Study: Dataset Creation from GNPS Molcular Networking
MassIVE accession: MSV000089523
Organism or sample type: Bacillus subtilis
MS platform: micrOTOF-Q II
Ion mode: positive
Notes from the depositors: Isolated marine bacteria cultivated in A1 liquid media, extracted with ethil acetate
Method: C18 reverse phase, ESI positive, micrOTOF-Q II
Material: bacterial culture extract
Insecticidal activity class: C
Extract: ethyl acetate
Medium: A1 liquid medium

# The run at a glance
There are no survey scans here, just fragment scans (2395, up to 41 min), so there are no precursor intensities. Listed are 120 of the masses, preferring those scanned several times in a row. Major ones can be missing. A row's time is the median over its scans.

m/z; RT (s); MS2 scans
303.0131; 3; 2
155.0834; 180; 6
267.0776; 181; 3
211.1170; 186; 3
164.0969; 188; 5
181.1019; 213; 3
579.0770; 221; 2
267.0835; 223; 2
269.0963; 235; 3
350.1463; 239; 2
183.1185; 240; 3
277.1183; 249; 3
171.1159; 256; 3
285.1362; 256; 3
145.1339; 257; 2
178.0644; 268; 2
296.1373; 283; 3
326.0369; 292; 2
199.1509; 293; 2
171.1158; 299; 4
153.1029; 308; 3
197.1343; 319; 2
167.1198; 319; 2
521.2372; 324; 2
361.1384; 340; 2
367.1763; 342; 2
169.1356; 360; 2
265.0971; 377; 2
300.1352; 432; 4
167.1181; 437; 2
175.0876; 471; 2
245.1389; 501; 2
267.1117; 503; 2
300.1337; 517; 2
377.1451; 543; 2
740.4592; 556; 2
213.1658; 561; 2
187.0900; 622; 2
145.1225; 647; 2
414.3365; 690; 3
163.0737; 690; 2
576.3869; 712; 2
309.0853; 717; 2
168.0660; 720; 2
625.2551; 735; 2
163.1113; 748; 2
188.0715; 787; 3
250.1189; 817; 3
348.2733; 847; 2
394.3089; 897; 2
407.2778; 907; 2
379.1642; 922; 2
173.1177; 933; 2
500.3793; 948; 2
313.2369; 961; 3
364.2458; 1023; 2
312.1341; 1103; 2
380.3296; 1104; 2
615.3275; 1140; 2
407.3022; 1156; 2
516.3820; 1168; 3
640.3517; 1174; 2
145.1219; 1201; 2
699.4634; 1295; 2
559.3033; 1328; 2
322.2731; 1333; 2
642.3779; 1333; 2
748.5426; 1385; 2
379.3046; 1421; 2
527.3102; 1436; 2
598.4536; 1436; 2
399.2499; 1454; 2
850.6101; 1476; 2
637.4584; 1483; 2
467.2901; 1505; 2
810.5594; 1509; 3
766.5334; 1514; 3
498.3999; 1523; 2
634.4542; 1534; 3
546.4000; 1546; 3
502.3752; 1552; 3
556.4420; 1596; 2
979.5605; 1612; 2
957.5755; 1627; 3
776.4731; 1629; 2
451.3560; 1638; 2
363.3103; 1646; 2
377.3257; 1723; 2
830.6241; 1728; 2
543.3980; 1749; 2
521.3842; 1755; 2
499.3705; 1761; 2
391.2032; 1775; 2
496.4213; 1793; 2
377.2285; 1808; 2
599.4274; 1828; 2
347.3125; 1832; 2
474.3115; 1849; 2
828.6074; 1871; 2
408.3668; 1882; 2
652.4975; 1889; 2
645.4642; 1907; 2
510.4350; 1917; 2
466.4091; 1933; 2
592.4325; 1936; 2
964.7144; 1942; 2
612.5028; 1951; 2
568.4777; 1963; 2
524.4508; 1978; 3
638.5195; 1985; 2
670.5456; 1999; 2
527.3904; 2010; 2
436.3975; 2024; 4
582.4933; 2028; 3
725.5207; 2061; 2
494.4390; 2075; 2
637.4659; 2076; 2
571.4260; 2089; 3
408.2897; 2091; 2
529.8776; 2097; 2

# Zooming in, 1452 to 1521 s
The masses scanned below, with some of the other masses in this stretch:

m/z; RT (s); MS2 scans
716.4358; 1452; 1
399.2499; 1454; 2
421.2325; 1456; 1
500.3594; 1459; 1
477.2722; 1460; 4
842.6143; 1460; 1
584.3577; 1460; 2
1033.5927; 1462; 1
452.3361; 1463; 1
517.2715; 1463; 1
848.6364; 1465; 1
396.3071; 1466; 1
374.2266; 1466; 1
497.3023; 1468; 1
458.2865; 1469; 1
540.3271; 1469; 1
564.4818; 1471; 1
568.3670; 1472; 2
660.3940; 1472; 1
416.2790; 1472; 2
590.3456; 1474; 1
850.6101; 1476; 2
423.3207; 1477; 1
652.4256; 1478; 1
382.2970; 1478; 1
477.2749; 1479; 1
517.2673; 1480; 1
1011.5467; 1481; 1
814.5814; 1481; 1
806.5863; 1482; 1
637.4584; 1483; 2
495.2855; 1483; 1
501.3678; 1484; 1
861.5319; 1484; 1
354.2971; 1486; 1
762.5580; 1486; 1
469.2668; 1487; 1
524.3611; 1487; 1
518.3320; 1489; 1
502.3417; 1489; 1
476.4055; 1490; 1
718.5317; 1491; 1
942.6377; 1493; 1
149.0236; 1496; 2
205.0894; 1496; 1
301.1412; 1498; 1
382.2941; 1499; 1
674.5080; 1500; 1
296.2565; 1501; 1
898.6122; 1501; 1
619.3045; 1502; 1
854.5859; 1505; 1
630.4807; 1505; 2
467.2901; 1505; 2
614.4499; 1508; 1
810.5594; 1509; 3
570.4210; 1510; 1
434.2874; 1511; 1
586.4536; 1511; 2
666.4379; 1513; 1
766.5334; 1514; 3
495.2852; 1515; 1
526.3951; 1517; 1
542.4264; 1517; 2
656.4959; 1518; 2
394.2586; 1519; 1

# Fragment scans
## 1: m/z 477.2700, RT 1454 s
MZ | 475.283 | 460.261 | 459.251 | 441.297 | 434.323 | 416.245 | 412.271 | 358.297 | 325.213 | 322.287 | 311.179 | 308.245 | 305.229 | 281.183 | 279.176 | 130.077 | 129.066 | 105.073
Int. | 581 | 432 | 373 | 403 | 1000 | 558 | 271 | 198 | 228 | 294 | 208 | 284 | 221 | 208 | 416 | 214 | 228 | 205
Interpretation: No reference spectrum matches. No formula scored well.

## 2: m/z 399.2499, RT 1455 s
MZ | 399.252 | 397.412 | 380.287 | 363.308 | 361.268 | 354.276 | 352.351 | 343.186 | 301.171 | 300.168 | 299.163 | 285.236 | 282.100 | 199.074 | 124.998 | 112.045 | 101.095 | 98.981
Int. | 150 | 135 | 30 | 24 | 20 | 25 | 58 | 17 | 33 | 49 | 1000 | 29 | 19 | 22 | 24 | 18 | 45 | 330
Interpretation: Likely Tri(butoxyethyl)phosphate, CCCCOCCOP(=O)(OCCOCCCC)OCCOCCCC or a close isomer (C18H39O7P, [M+H]+). Likely class: Organic phosphoric acids and derivatives.
Annotated peaks:
101.095 C6H13O+
299.163 C12H28O6P+
399.252 C18H40O7P+ (precursor)
Ranked candidates for C18H39O7P [M+H]+:
Tri(butoxyethyl)phosphate, CCCCOCCOP(=O)(OCCOCCCC)OCCOCCCC (0.49)
tris[1-(2-methylpropoxy)ethyl] phosphate, CC(C)COC(C)OP(=O)(OC(C)OCC(C)C)OC(C)OCC(C)C (0.17)
other (0.34)

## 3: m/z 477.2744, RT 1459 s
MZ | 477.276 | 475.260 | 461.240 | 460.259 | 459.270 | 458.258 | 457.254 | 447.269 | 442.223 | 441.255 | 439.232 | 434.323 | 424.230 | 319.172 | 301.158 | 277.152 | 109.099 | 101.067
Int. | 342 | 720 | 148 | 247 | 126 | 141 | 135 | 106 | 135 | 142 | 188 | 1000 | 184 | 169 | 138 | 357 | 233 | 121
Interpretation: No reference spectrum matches. No formula scored well.

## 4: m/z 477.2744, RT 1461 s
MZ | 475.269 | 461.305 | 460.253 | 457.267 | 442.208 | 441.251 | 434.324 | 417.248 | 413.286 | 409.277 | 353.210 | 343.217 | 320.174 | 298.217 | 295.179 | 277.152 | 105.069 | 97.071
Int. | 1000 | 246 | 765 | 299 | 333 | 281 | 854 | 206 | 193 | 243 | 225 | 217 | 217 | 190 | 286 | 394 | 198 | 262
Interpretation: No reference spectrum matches. No formula scored well. Precursor loses HF to 457.267, 2 H2O to 441.251, C2H4O2 to 417.248.

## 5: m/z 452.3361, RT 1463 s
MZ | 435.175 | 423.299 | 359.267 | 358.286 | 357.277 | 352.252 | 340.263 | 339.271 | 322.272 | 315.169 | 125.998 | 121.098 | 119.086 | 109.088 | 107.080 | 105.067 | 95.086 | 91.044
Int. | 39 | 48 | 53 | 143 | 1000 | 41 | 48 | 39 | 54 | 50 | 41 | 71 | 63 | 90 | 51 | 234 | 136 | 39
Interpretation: Best ion formula, uncertain: C26H46NO5+.
Annotated peaks:
95.086 C7H11+
119.086 C9H11+
322.272 C20H36NO2+
340.263 C23H34NO+
357.277 C24H37O2+
Ranked candidates for C26H42O5 [M+NH4]+:
CC(=O)OC1CC2CC(O)CCC2(C)C2CCC3(C)C(C(C)CCC(=O)O)CCC3C12 (0.31)
CC(=O)OC1CCC2(C)C(C1)CC(O)C1C2CCC2(C)C(C(C)CCC(=O)O)CCC12 (0.15)
CC(=O)OC1CCC2(C)C(CCC3C2CC(O)C2(C)C(C(C)CCC(=O)O)CCC32)C1 (0.07)
CC(=O)OC1CC2C(CCC3CC(O)CCC32C)C2CCC(C(C)CCC(=O)O)C12C (0.03)
other (0.44)

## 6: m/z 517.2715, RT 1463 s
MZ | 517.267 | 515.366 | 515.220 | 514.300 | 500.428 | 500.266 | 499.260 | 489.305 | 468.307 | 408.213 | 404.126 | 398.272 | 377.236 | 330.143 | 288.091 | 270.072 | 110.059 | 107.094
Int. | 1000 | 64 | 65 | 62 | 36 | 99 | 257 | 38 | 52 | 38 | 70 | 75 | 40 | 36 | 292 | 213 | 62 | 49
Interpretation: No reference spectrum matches. Ranked ion formulas (unconfirmed): C31H37N2O5+, score 0.52. If right, neutral C31H36N2O5, [M+H]+. Assuming C31H37N2O5+: fragment formulas: 499.260 C31H35N2O4+, 408.213 C25H30NO4+, 270.072 C15H12NO4+, 110.059 C6H8NO+. Precursor loses H2O to 499.260.

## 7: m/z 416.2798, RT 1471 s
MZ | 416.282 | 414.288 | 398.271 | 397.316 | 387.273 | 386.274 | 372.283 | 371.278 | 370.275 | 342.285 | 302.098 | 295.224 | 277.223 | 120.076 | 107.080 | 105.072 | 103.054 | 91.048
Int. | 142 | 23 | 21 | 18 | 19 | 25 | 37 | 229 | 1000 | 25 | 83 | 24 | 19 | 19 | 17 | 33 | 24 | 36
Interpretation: Best ion formula, uncertain: C25H38NO4+.
Annotated peaks:
370.275 C24H36NO2+ (CH2O2 lost)
416.282 C25H38NO4+ (precursor)

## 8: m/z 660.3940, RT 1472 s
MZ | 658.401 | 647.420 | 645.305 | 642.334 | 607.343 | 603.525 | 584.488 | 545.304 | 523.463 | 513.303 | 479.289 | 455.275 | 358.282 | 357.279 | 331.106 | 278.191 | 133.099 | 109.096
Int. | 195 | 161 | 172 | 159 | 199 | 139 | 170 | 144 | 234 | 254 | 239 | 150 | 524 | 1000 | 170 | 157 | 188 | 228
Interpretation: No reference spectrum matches. Ranked ion formulas (unconfirmed): C33H58NO12+, score 0.21; C40H54NO7+, score 0.08.

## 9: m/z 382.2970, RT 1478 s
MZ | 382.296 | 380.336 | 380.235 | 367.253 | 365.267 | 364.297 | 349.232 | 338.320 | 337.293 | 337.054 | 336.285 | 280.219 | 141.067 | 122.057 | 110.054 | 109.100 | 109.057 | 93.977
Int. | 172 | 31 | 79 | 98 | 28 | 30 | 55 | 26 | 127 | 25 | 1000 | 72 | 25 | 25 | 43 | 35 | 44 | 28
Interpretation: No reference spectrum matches. Ranked ion formulas (unconfirmed): C22H40NO4+, score 0.53.

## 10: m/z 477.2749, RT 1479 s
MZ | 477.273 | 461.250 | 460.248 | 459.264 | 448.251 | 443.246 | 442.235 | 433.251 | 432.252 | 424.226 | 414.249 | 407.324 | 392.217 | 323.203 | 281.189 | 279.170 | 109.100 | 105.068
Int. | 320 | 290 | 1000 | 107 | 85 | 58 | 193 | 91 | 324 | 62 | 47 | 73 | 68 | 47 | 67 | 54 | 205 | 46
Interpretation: Best ion formula, uncertain: C29H37N2O4+.
Annotated peaks:
105.068 C8H9+
109.100 C8H13+
281.189 C20H25O+
392.217 C25H30NO3+ (C4H7NO lost)
424.226 C29H30NO2+ (2 H2O + NH3 lost)
432.252 C28H34NO3+ (CH3NO lost)
433.251 C27H33N2O3+ (C2H4O lost)
442.235 C29H32NO3+ (H2O + NH3 lost)
459.264 C29H35N2O3+ (H2O lost)
460.248 C29H34NO4+ (NH3 lost)
477.273 C29H37N2O4+ (precursor)
Ranked candidates for C29H33NO4 [M+NH4]+:
Trifarotene, CC(C)(C)c1cc(-c2cc(-c3ccc(C(=O)O)cc3)ccc2OCCO)ccc1N1CCCC1 (0.19)
other (0.81)

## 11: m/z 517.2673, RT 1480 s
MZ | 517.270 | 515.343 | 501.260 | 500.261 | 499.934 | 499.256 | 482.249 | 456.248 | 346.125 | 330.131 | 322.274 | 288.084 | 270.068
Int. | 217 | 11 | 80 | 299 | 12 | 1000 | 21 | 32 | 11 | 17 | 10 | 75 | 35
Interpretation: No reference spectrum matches. Ranked ion formulas (unconfirmed): C26H37N4O7+, score 0.18. Precursor loses H2O to 499.256.

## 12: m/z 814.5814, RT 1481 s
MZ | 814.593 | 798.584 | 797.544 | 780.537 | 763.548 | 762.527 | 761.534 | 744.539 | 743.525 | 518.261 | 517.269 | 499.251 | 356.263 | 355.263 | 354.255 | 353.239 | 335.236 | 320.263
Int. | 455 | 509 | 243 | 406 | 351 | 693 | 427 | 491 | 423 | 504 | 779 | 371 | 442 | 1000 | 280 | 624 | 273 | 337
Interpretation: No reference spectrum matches. No formula scored well. Precursor loses NH3 to 797.544.

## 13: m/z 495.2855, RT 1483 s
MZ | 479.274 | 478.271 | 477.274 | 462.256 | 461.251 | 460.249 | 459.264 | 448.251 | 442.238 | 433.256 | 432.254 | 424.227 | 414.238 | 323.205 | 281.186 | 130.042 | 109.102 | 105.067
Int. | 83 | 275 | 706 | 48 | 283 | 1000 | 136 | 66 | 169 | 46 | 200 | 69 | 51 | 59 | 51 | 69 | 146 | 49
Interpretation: Best ion formula, uncertain: C29H39N2O5+.
Annotated peaks:
105.067 C3H9N2O2+
109.102 C8H13+
424.227 C29H30NO2+
432.254 C28H34NO3+ (CH5NO2 lost)
442.238 C29H32NO3+ (2 H2O + NH3 lost)
448.251 C28H34NO4+ (CH5NO lost)
459.264 C29H35N2O3+ (2 H2O lost)
460.249 C29H34NO4+ (H2O + NH3 lost)
477.274 C29H37N2O4+ (H2O lost)

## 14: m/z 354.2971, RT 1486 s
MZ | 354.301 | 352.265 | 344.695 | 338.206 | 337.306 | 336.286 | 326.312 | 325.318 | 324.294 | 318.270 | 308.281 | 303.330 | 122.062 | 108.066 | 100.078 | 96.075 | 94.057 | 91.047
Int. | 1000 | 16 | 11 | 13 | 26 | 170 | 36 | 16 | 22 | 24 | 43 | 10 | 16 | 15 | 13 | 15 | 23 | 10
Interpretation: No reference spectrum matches. Ranked ion formulas (unconfirmed): C21H40NO3+, score 0.20. Precursor loses H2O to 336.286.

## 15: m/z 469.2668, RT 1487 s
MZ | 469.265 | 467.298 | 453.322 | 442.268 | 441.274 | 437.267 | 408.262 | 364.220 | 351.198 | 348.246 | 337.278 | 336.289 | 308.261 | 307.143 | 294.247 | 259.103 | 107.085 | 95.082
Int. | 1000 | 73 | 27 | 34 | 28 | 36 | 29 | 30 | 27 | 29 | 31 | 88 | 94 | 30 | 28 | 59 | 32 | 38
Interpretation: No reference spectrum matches. No formula scored well. By mass alone: 107.085 C8H11+.

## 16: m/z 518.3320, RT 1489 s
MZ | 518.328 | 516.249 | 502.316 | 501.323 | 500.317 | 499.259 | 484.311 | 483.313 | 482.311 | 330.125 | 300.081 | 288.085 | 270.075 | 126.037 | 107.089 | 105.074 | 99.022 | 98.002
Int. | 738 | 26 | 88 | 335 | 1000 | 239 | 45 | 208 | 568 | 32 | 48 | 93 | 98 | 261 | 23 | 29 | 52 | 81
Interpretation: Likely formula C30H47NO4S ([M+H]+, ion C30H48NO4S+). Likely class: Steroids and steroid derivatives.
Annotated peaks:
126.037 C6H8NS+
482.311 C30H44NO2S+ (2 H2O lost)
500.317 C30H46NO3S+ (H2O lost)
518.328 C30H48NO4S+ (precursor)

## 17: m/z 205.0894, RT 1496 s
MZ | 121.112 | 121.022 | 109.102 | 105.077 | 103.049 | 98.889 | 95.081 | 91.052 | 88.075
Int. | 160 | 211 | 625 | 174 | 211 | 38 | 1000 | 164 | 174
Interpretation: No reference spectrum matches. No formula scored well. By mass alone: 109.102 C8H13+.

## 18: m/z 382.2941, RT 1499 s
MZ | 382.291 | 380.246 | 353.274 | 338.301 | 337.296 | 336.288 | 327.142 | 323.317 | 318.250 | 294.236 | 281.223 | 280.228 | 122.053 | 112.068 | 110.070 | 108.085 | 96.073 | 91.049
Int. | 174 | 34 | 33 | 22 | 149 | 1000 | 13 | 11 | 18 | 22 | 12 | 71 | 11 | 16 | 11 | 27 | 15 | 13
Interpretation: Best ion formula, uncertain: C22H40NO4+.
Annotated peaks:
280.228 C17H30NO2+
336.288 C21H38NO2+ (CH2O2 lost)
382.291 C22H40NO4+ (precursor)

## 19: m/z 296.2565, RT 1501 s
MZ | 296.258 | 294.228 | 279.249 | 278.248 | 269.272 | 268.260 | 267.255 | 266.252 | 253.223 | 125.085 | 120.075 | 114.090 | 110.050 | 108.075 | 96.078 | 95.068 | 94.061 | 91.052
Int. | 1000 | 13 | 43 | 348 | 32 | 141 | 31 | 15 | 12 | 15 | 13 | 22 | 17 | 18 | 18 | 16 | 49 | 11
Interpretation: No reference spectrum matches. Ranked ion formulas (unconfirmed): C18H34NO2+, score 0.82. If right, neutral C18H33NO2, [M+H]+. Assuming C18H34NO2+: assigned product ions: 278.248 C18H32NO+, 268.260 C17H34NO+, 114.090 C6H12NO+. Precursor loses CO to 268.260.

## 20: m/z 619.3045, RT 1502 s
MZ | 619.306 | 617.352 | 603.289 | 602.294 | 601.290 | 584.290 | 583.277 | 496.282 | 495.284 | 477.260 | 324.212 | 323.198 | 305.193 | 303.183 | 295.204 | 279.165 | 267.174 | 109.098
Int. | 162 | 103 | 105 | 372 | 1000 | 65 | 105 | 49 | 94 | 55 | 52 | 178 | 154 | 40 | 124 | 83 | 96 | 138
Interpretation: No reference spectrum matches. No formula scored well. Precursor loses H2O to 601.290, 2 H2O to 583.277.

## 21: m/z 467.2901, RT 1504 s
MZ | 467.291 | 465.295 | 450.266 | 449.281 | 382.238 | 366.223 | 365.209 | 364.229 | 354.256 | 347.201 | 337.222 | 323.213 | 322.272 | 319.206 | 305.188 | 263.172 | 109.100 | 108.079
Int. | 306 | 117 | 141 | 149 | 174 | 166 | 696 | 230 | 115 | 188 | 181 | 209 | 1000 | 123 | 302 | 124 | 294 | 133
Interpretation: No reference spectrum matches. Ranked ion formulas (unconfirmed): C28H39N2O4+, score 0.71. If right, neutral C28H38N2O4, [M+H]+. Assuming C28H39N2O4+: fragment formulas: 450.266 C28H36NO4+, 449.281 C28H37N2O3+, 382.238 C24H32NO3+, 366.223 C27H28N+, 365.209 C24H29O3+, 364.229 C24H30NO2+, 347.201 C24H27O2+, 323.213 C21H27N2O+, 319.206 C23H27O+, 305.188 C22H25O+, 263.172 C15H23N2O2+, 109.100 C8H13+, 108.079 C7H10N+.

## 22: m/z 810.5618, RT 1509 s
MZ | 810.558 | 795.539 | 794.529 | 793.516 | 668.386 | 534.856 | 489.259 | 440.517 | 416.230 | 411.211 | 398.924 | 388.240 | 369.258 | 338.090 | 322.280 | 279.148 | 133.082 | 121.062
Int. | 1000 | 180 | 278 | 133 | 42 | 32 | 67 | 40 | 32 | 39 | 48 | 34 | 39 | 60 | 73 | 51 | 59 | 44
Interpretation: Best ion formula, uncertain: C41H80NO14+. A better scan would help confirm this.
Annotated peaks:
338.090 C8H20NO13+
416.230 C20H34NO8+
668.386 C31H58NO14+
794.529 C40H76NO14+ (CH4 lost)
810.558 C41H80NO14+ (precursor)

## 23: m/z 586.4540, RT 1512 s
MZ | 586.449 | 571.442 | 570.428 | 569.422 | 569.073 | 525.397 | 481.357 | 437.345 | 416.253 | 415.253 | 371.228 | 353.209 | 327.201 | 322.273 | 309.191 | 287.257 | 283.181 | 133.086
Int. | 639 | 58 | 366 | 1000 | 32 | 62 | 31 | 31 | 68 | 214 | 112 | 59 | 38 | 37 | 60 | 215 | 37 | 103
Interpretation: Likely formula C29H60O10 ([M+NH4]+, ion C29H64NO10+). Likely class: Organooxygen compounds.
Annotated peaks:
133.086 C6H13O3+
287.257 C17H35O3+
309.191 C14H29O7+
371.228 C16H35O9+
415.253 C18H39O10+
525.397 C27H57O9+ (C2H7NO lost)
569.422 C29H61O10+ (NH3 lost)
586.449 C29H64NO10+ (precursor)
Ranked candidates for C29H60O10 [M+NH4]+:
CCCCCCCCCCCOCCOCCOCCOCCOCCOCCOCCOCCOCCO (0.49)
other (0.51)

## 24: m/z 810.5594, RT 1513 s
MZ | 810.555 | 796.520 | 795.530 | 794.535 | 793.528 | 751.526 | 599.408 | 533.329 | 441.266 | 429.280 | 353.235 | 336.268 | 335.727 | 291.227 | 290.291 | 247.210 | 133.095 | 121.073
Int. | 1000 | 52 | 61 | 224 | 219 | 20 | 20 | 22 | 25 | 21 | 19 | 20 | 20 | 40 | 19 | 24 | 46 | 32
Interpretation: Likely formula C41H76O14 ([M+NH4]+, ion C41H80NO14+). A better scan would help confirm this.
Annotated peaks:
336.268 C24H34N+
533.329 C27H49O10+
793.528 C41H77O14+ (NH3 lost)
810.555 C41H80NO14+ (precursor)
Ranked candidates for C41H76O14 [M+NH4]+:
CCCCCCCCCc1ccc(OCCOCCOCCOCCOCCOCCOCCOCCOCCOCCOCCOCCOCCO)cc1 (0.37)
CCC(C)CCC(CC)c1ccc(OCCOCCOCCOCCOCCOCCOCCOCCOCCOCCOCCOCCOCCO)cc1 (0.03)
other (0.60)

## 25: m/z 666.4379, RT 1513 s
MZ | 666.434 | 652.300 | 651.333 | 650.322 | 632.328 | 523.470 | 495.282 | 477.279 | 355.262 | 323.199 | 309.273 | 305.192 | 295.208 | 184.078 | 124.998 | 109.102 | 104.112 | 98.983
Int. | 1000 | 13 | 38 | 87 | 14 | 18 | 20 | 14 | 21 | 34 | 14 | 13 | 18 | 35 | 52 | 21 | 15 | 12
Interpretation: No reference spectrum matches. No formula scored well. By mass alone: 109.102 C8H13+.

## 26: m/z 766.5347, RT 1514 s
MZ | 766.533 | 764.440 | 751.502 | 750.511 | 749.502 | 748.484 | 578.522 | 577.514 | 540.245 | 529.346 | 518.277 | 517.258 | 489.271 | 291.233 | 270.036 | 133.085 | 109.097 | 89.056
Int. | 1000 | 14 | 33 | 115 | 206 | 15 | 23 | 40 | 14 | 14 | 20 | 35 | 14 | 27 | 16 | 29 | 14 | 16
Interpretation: Likely formula C39H72O13 ([M+NH4]+, ion C39H76NO13+). A better scan would help confirm this.
Annotated peaks:
133.085 C6H13O3+
291.233 C19H31O2+
518.277 C21H44NO13+
577.514 C37H69O4+
749.502 C39H73O13+ (NH3 lost)
766.533 C39H76NO13+ (precursor)
Ranked candidates for C39H72O13 [M+NH4]+:
CCCCCCCCCc1ccc(OCCOCCOCCOCCOCCOCCOCCOCCOCCOCCOCCOCCO)cc1 (0.35)
CCCCC(CCCC)c1ccc(OCCOCCOCCOCCOCCOCCOCCOCCOCCOCCOCCOCCO)cc1 (0.04)
CCCCCCC(C)(C)c1ccc(OCCOCCOCCOCCOCCOCCOCCOCCOCCOCCOCCOCCO)cc1 (0.03)
other (0.58)

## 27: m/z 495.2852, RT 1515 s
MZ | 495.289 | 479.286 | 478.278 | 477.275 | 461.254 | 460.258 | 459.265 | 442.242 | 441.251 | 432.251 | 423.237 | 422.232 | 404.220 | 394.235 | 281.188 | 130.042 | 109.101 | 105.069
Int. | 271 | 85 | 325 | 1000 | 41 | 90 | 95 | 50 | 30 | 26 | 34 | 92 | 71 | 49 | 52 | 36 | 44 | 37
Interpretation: Likely formula C29H38N2O5 ([M+H]+, ion C29H39N2O5+).
Annotated peaks:
109.101 C8H13+
281.188 C20H25O+
394.235 C25H32NO3+
404.220 C26H30NO3+ (C3H9NO2 lost)
422.232 C26H32NO4+ (C3H7NO lost)
459.265 C29H35N2O3+ (2 H2O lost)
477.275 C29H37N2O4+ (H2O lost)
Ranked candidates:
Ikarugamycin epoxide, CCC1C(C)CC2C3CC4C=CC(O)=C5C(=O)NC(CCCNC(=O)C=CCC4C3C3OC3C12)C5=O as [M+H]+ (0.14)
Dihydromaltophilin, CCC1CC2CC3C4CC=CC(=O)NCCC(O)C5NC(=O)C(=C(O)C=CC4CC(O)C3C2C1C)C5=O as [M+H-H2O]+ (0.10)
Pactamide B, CCC1=C(CO)C2C(C1)CC1C3CC=CC(=O)NCCCC4NC(=O)C(=C(O)C=CC3CCC12)C4=O as [M+H]+ (0.04)
other (0.72)

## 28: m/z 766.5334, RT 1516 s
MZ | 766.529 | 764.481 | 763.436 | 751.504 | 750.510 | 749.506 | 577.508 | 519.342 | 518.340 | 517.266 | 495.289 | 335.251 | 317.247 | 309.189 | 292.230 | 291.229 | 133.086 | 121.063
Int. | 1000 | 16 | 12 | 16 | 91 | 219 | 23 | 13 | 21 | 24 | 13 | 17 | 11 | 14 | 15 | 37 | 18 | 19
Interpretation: Likely formula C39H72O13 ([M+NH4]+, ion C39H76NO13+).
Annotated peaks:
121.063 C8H9O+
133.086 C6H13O3+
291.229 C19H31O2+
309.189 C14H29O7+
317.247 C21H33O2+
749.506 C39H73O13+ (NH3 lost)
766.529 C39H76NO13+ (precursor)
Ranked candidates for C39H72O13 [M+NH4]+:
CCCCCCCCCc1ccc(OCCOCCOCCOCCOCCOCCOCCOCCOCCOCCOCCOCCO)cc1 (0.48)
CCCCC(CCCC)c1ccc(OCCOCCOCCOCCOCCOCCOCCOCCOCCOCCOCCOCCO)cc1 (0.06)
CCCCCCC(C)(C)c1ccc(OCCOCCOCCOCCOCCOCCOCCOCCOCCOCCOCCOCCO)cc1 (0.04)
other (0.42)

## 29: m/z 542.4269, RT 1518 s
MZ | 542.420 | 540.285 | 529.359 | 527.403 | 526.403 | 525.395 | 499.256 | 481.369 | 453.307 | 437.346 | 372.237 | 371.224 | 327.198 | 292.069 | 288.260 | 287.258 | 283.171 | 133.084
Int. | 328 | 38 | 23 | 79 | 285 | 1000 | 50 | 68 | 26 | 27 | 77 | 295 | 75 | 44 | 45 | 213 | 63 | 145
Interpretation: Likely formula C27H56O9 ([M+NH4]+, ion C27H60NO9+).
Annotated peaks:
133.084 C6H13O3+
287.258 C17H35O3+
327.198 C14H31O8+
371.224 C16H35O9+
481.369 C25H53O8+ (C2H7NO lost)
525.395 C27H57O9+ (NH3 lost)
542.420 C27H60NO9+ (precursor)
Ranked candidates for C27H56O9 [M+NH4]+:
CCCCCCCCCCCOCCOCCOCCOCCOCCOCCOCCOCCO (0.49)
other (0.51)

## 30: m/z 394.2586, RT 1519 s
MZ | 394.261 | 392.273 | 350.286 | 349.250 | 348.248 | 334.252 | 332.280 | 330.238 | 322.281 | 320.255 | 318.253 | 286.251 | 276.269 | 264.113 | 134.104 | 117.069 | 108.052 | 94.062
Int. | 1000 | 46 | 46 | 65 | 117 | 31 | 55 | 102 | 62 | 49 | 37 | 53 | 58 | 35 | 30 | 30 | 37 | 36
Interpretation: Best ion formula, uncertain: C22H36NO5+.

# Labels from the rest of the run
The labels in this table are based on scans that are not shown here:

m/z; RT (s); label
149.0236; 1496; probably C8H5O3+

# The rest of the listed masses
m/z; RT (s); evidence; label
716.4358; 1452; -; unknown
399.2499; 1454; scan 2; likely Tri(butoxyethyl)phosphate or an isomer, C18H39O7P [M+H]+, usually a lab contaminant
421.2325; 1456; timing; probably [M+Na]+ of the molecule that gives 399.2499 (likely Tri(butoxyethyl)phosphate or an isomer), usually a lab contaminant
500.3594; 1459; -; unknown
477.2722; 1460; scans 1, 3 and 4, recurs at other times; unknown (perhaps background, or a peak's tail)
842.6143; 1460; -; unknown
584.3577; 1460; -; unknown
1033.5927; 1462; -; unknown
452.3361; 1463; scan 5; tentatively C26H46NO5+
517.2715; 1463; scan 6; unknown
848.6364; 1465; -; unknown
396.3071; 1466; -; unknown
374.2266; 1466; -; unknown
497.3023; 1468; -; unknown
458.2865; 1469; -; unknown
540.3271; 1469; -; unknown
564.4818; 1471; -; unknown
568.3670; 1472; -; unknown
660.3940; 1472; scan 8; unknown
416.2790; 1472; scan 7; tentatively C25H38NO4+
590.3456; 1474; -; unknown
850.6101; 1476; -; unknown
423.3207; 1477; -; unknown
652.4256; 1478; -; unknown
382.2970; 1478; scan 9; unknown
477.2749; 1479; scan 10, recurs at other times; tentatively C29H37N2O4+ (perhaps background, or a peak's tail)
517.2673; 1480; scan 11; unknown
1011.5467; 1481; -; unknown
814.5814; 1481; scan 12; unknown
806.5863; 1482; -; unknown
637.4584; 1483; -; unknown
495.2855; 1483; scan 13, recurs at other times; tentatively C29H39N2O5+ (perhaps background, or a peak's tail)
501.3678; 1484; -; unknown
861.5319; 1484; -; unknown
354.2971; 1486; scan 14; unknown
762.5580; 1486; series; likely a PEG-type polymer or detergent, in a series 44.026 Da apart in neutral mass
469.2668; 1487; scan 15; unknown
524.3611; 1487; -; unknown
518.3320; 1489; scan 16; probably C30H47NO4S [M+H]+
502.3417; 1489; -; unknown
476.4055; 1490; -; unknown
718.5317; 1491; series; likely a PEG-type polymer or detergent, in a series 44.026 Da apart in neutral mass
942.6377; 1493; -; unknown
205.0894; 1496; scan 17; unknown
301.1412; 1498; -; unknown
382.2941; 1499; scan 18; tentatively C22H40NO4+
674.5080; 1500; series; likely a PEG-type polymer or detergent, in a series 44.026 Da apart in neutral mass
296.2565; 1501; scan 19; unknown
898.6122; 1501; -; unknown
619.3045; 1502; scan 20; unknown
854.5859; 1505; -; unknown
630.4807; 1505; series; likely a PEG-type polymer or detergent, in a series 44.026 Da apart in neutral mass
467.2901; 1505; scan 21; unknown
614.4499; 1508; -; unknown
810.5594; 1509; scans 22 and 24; probably C41H76O14 [M+NH4]+
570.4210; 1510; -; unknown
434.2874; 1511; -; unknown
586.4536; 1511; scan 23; probably C29H60O10 [M+NH4]+, in a PEG-type series, so probably a contaminant
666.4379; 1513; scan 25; unknown
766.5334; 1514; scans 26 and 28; probably C39H72O13 [M+NH4]+
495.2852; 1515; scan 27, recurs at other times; probably C29H38N2O5 [M+H]+ (perhaps background, or a peak's tail)
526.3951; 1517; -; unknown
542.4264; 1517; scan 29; probably C27H56O9 [M+NH4]+, in a PEG-type series, so probably a contaminant
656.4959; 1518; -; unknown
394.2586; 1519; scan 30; tentatively C22H36NO5+

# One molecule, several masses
- At 1454 s, 2 masses probably come from one molecule, likely Tri(butoxyethyl)phosphate or an isomer (C18H39O7P), usually a lab contaminant: 399.2499 [M+H]+ and 421.2325 [M+Na]+.